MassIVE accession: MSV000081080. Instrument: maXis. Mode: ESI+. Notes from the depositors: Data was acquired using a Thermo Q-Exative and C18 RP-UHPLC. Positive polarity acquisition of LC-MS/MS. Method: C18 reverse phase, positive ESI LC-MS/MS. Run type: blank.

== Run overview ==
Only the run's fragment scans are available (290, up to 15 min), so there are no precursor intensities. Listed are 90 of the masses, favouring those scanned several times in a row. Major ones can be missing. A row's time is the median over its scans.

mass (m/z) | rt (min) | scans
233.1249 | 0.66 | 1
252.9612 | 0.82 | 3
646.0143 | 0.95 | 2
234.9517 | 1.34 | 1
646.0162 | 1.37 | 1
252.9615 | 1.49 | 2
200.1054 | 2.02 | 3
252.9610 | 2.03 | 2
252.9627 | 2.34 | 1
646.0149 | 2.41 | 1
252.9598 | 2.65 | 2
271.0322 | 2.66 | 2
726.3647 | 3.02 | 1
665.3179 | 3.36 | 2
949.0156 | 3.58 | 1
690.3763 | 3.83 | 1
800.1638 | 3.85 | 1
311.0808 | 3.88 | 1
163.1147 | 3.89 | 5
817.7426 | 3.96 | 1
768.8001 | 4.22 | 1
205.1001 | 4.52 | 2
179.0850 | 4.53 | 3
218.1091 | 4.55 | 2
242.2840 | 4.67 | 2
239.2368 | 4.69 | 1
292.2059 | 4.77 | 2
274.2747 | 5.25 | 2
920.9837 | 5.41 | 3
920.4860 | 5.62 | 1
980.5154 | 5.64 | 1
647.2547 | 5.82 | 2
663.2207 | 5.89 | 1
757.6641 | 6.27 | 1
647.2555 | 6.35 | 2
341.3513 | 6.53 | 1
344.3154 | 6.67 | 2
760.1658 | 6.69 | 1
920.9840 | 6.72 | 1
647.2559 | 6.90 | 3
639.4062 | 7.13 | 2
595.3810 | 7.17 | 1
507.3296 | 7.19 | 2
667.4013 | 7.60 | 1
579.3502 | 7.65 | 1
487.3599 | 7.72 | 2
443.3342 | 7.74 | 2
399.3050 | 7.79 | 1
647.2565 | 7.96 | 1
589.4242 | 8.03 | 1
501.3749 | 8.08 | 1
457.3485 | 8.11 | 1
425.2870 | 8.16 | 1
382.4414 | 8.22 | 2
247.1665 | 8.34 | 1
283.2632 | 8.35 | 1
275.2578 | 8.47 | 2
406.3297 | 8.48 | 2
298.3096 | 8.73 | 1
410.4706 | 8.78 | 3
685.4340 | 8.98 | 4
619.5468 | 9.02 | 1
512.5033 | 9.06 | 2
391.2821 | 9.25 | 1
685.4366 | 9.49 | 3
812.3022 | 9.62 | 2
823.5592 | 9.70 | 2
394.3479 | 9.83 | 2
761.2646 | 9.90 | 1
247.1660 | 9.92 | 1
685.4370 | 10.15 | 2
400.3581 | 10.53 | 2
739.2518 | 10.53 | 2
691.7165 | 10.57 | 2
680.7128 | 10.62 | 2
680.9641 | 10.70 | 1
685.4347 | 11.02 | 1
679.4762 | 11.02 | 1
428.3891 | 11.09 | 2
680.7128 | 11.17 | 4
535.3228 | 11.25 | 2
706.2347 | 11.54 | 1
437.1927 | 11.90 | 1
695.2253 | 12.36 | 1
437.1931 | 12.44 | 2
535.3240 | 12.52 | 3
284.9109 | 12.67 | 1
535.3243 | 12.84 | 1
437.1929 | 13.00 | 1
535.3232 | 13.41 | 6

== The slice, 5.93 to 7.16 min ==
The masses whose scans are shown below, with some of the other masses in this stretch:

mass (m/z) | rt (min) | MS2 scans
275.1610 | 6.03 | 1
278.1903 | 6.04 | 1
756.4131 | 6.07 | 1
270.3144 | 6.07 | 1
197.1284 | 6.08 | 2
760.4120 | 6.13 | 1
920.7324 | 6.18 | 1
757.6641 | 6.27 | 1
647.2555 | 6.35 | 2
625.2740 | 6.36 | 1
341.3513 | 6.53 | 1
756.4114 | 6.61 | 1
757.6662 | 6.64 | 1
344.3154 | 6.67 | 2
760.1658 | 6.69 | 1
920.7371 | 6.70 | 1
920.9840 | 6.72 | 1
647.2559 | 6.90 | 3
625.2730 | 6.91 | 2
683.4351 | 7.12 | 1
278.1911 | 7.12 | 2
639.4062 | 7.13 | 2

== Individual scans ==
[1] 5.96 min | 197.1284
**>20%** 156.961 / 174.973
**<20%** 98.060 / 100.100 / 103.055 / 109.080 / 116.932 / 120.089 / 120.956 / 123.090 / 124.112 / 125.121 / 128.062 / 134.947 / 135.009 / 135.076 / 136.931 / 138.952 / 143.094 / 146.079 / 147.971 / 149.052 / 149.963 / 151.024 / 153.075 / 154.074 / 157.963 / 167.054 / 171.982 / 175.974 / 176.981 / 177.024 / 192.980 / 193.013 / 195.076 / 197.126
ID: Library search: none. Formula: undetermined. Small ions: 124.112 C8H14N+, 98.060 C5H8NO+.

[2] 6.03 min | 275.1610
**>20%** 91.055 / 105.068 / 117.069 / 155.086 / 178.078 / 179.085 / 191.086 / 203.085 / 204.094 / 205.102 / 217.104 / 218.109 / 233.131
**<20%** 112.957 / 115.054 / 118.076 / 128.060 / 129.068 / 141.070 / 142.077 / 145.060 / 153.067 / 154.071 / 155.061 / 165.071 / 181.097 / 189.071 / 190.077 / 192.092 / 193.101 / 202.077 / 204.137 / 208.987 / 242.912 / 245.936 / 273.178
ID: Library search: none. Formula: undetermined. Small ions: 91.055 C7H7+. Possible markers: 91.055 (benzyl or tropylium).

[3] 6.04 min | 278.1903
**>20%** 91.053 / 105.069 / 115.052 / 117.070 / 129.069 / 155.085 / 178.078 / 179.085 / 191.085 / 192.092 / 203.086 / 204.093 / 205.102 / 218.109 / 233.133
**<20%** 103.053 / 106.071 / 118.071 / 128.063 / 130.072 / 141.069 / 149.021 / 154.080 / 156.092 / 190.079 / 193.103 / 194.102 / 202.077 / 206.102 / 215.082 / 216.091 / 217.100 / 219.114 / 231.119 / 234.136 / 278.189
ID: The ion is C20H24N+. A better scan would help confirm this. (p = 0.97).
Peaks: 278.189 = precursor | 233.133 = C18H17+ (C2H7N lost) | 218.109 = C17H14+• | 204.093 = C16H12+• | 191.085 = C15H11+ (C5H13N lost) | 179.085 = C14H11+ (C6H13N lost) | 178.078 = C14H10+• | 155.085 = C12H11+ | 141.069 = C11H9+ | 129.069 = C10H9+ | 117.070 = C9H9+ | 105.069 = C8H9+

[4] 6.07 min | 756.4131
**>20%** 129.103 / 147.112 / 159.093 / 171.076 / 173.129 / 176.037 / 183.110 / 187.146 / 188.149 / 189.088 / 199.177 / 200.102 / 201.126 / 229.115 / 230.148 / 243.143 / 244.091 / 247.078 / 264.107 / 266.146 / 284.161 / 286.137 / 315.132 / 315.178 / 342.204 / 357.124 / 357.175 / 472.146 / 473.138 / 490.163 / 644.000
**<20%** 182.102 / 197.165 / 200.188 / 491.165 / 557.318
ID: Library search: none. Formula: undetermined. Small ions: 171.076 C7H11N2O3+, 129.103 C6H13N2O+.

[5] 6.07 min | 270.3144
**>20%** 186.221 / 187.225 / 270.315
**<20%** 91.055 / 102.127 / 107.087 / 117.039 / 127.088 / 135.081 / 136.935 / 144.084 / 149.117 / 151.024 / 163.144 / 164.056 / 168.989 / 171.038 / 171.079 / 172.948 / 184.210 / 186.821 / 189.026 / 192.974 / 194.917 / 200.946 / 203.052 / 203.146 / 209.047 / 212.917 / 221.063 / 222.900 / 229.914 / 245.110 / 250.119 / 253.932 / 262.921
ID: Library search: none. Formula: undetermined.

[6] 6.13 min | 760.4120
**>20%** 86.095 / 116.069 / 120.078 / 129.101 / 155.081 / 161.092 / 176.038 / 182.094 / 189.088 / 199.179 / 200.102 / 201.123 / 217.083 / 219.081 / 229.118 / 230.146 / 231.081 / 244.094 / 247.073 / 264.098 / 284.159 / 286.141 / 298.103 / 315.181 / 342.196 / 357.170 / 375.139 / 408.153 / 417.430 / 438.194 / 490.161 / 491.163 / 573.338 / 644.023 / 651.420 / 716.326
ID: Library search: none. Formula: undetermined. Small ions: 161.092 C6H13N2O3+, 155.081 C7H11N2O2+.

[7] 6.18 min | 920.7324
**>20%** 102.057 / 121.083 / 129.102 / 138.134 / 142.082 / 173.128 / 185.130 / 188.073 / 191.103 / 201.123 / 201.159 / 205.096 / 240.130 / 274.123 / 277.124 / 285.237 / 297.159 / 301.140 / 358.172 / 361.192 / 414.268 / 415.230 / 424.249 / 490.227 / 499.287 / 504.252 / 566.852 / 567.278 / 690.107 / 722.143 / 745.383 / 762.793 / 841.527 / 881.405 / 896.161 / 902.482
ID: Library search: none. Formula: undetermined. Small ions: 173.128 C8H17N2O2+, 129.102 C6H13N2O+.

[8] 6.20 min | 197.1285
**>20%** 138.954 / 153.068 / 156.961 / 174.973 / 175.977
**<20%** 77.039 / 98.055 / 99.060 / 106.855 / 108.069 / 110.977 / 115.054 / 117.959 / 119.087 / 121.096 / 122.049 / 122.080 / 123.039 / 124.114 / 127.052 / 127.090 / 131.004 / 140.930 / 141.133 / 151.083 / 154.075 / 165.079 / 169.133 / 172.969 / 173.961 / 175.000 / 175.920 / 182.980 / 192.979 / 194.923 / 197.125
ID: Best ion formula, uncertain: C10H17N2O2+. Some main peaks are unassigned, so the spectrum may be mixed.

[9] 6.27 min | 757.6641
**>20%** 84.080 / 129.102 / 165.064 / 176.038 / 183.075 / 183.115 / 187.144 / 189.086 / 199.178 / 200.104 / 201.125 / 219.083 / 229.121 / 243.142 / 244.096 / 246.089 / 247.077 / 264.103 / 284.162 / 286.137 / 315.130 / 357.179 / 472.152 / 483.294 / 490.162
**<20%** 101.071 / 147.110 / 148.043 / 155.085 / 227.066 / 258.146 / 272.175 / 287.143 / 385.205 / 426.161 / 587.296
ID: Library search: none. Formula: undetermined. Small ions: 155.085 C12H11+, 129.102 C6H13N2O+, 101.071 C4H9N2O+, 84.080 C5H10N+. Possible markers: 84.080 (lysine or pipecolate immonium).

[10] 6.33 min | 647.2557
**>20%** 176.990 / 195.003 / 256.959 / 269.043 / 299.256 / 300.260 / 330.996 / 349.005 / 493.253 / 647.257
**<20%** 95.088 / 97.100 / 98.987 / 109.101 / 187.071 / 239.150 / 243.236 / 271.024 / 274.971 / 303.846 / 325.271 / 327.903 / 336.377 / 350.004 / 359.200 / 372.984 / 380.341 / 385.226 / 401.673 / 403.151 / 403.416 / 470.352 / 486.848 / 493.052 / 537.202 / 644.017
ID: Ion C24H50NaO14P2+, likely [M+Na]+ of C24H50O14P2; structure open. A better scan would help confirm this. (p = 0.73).
Peaks: 647.257 = precursor | 537.202 = C23H39O10P2+ | 330.996 = C6H14NaO10P2+ | 325.271 = C18H38NaO3+ | 299.256 = C18H35O3+ | 256.959 = C3H8NaO8P2+ | 195.003 = C3H9NaO6P+ | 109.101 = C8H13+ | 97.100 = C7H13+

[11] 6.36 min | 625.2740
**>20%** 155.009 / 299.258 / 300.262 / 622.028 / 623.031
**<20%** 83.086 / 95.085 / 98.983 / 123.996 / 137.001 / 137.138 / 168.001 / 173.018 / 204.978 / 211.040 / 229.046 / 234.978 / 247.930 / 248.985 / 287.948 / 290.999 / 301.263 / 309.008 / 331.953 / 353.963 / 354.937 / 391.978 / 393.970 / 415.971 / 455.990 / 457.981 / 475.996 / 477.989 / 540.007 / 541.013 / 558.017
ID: Ion C24H51O14P2+, likely [M+H]+ of C24H50O14P2; structure open. Some main peaks are unassigned, so the spectrum may be mixed.

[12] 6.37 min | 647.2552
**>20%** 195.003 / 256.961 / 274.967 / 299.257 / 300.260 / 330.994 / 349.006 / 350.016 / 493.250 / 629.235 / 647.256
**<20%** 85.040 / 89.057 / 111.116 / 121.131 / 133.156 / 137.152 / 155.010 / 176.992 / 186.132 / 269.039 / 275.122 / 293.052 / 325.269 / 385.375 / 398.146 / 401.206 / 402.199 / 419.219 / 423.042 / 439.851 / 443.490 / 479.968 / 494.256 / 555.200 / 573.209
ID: Ion C24H50NaO14P2+, likely [M+Na]+ of C24H50O14P2; structure open. (p = 0.73).
Peaks: 647.256 = precursor | 423.042 = C9H22NaO13P2+ | 419.219 = C20H36O7P+ | 401.206 = C18H35NaO6P+ | 299.257 = C18H35O3+ | 195.003 = C3H9NaO6P+ | 176.992 = C3H7NaO5P+ | 111.116 = C8H15+
Chance of each structure for C24H50O14P2 [M+Na]+: CCC(C)CCCCCCCCCCC(=O)OCC(O)COP(=O)(O)OCC(O)COP(=O)(O)OCC(O)CO (in silico), p=0.07 | CCCCCCCCCCCCCCC(=O)OCC(O)COP(=O)(O)OCC(O)COP(=O)(O)OCC(O)CO (in silico), p=0.03 | other, p=0.90

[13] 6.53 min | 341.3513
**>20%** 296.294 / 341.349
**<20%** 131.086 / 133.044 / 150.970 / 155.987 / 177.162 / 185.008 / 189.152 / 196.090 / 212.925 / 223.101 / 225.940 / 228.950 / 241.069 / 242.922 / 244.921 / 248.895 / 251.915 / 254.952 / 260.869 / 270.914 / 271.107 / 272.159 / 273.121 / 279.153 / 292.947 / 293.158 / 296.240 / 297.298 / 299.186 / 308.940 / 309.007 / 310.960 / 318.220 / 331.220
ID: Best ion formula, uncertain: C21H45N2O+. A better scan would help confirm this. (p = 0.74).
Peaks: 341.349 = precursor | 296.294 = C19H38NO+ (C2H7N lost)

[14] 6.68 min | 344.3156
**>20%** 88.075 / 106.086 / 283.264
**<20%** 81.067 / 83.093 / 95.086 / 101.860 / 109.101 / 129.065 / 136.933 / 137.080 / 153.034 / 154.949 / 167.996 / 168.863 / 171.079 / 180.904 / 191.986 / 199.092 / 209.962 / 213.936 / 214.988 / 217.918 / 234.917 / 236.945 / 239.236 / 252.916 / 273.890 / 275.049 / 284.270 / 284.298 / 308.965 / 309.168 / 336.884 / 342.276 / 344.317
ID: Tentatively N,N-bis(2-hydroxyethyl)hexadecanamide, CCCCCCCCCCCCCCCC(=O)N(CCO)CCO or a related isomer (C20H41NO3, [M+H]+). (p = 0.50). Likely class: Fatty Acyls.
Peaks: 344.317 = precursor | 283.264 = C18H35O2+ (C2H7NO lost) | 239.236 = C16H31O+ | 109.101 = C8H13+ | 106.086 = C4H12NO2+ | 95.086 = C7H11+ | 88.075 = C4H10NO+
Chance of each structure for C20H41NO3 [M+H]+: N,N-bis(2-hydroxyethyl)hexadecanamide, CCCCCCCCCCCCCCCC(=O)N(CCO)CCO, p=0.40 | other, p=0.60

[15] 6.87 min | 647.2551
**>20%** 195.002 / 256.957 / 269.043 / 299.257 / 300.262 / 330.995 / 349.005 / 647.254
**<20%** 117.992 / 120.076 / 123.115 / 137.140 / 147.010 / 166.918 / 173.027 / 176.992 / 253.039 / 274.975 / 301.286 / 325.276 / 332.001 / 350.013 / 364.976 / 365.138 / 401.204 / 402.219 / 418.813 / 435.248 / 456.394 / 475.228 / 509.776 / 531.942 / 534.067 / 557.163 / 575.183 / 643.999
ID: Best ion formula, uncertain: C24H50NaO14P2+. Another ion of the same compound would help confirm this. (p = 0.57).
Peaks: 647.254 = precursor | 475.228 = C19H40O11P+ | 330.995 = C6H14NaO10P2+ | 299.257 = C18H35O3+ | 256.957 = C3H8NaO8P2+ | 195.002 = C3H9NaO6P+ | 176.992 = C3H7NaO5P+

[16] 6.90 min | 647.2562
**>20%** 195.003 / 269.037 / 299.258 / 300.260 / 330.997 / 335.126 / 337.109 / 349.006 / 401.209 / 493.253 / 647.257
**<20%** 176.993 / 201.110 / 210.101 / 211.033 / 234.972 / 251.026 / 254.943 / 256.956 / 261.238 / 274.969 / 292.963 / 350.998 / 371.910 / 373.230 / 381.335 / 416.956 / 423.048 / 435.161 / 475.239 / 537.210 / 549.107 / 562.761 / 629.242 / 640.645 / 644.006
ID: Ion C24H50NaO14P2+, likely [M+Na]+ of C24H50O14P2; structure open. Another ion of the same compound would help confirm this. (p = 0.74).
Peaks: 647.257 = precursor | 493.253 = C21H43NaO9P+ | 381.335 = C22H46NaO3+ | 299.258 = C18H35O3+ | 274.969 = C3H10NaO9P2+ | 254.943 = C3H6NaO8P2+ | 201.110 = C8H18NaO4+ | 195.003 = C3H9NaO6P+ | 176.993 = C3H7NaO5P+

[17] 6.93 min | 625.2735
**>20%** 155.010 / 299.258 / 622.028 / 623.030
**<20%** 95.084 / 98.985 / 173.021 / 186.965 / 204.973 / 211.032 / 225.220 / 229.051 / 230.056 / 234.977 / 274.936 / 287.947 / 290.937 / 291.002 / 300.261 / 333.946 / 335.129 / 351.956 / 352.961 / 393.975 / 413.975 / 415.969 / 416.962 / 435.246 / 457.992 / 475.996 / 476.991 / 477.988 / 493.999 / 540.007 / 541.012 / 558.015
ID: Ion C24H51O14P2+, likely [M+H]+ of C24H50O14P2; structure open. Some main peaks are unassigned, so the spectrum may be mixed.

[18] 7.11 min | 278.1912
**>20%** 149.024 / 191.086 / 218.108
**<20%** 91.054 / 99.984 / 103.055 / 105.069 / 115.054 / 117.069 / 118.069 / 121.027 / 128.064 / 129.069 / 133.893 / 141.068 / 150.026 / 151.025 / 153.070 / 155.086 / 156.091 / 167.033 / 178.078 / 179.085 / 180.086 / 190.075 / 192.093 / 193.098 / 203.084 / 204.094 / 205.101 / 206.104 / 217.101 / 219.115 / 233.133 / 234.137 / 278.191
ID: The ion is C20H24N+.

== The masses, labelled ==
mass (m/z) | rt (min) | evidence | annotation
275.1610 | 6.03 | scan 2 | unassigned
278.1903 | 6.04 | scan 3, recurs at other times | probably C20H24N+ (perhaps background, or a peak's tail)
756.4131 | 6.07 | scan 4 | unassigned
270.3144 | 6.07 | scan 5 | unassigned
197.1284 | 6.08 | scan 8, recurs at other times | tentatively C10H17N2O2+ (the spectrum may be mixed) (perhaps background, or a peak's tail)
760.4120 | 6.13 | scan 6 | unassigned
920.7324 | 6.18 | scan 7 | unassigned
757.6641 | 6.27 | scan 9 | unassigned
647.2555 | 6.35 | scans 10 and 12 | probably C24H50O14P2 [M+Na]+
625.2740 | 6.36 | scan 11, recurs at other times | probably C24H50O14P2 [M+H]+ (the spectrum may be mixed) (perhaps background, or a peak's tail)
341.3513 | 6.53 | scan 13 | tentatively C21H45N2O+
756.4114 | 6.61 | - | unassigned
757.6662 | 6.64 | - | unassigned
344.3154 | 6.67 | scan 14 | tentatively N,N-bis(2-hydroxyethyl)hexadecanamide or an isomer, C20H41NO3 [M+H]+, usually a lab contaminant
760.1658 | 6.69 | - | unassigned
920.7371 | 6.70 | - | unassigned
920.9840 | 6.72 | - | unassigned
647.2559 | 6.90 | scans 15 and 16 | probably C24H50O14P2 [M+Na]+
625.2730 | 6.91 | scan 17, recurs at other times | probably C24H50O14P2 [M+H]+ (the spectrum may be mixed) (perhaps background, or a peak's tail)
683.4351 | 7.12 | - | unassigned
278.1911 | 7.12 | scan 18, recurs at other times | probably C20H24N+ (perhaps background, or a peak's tail)
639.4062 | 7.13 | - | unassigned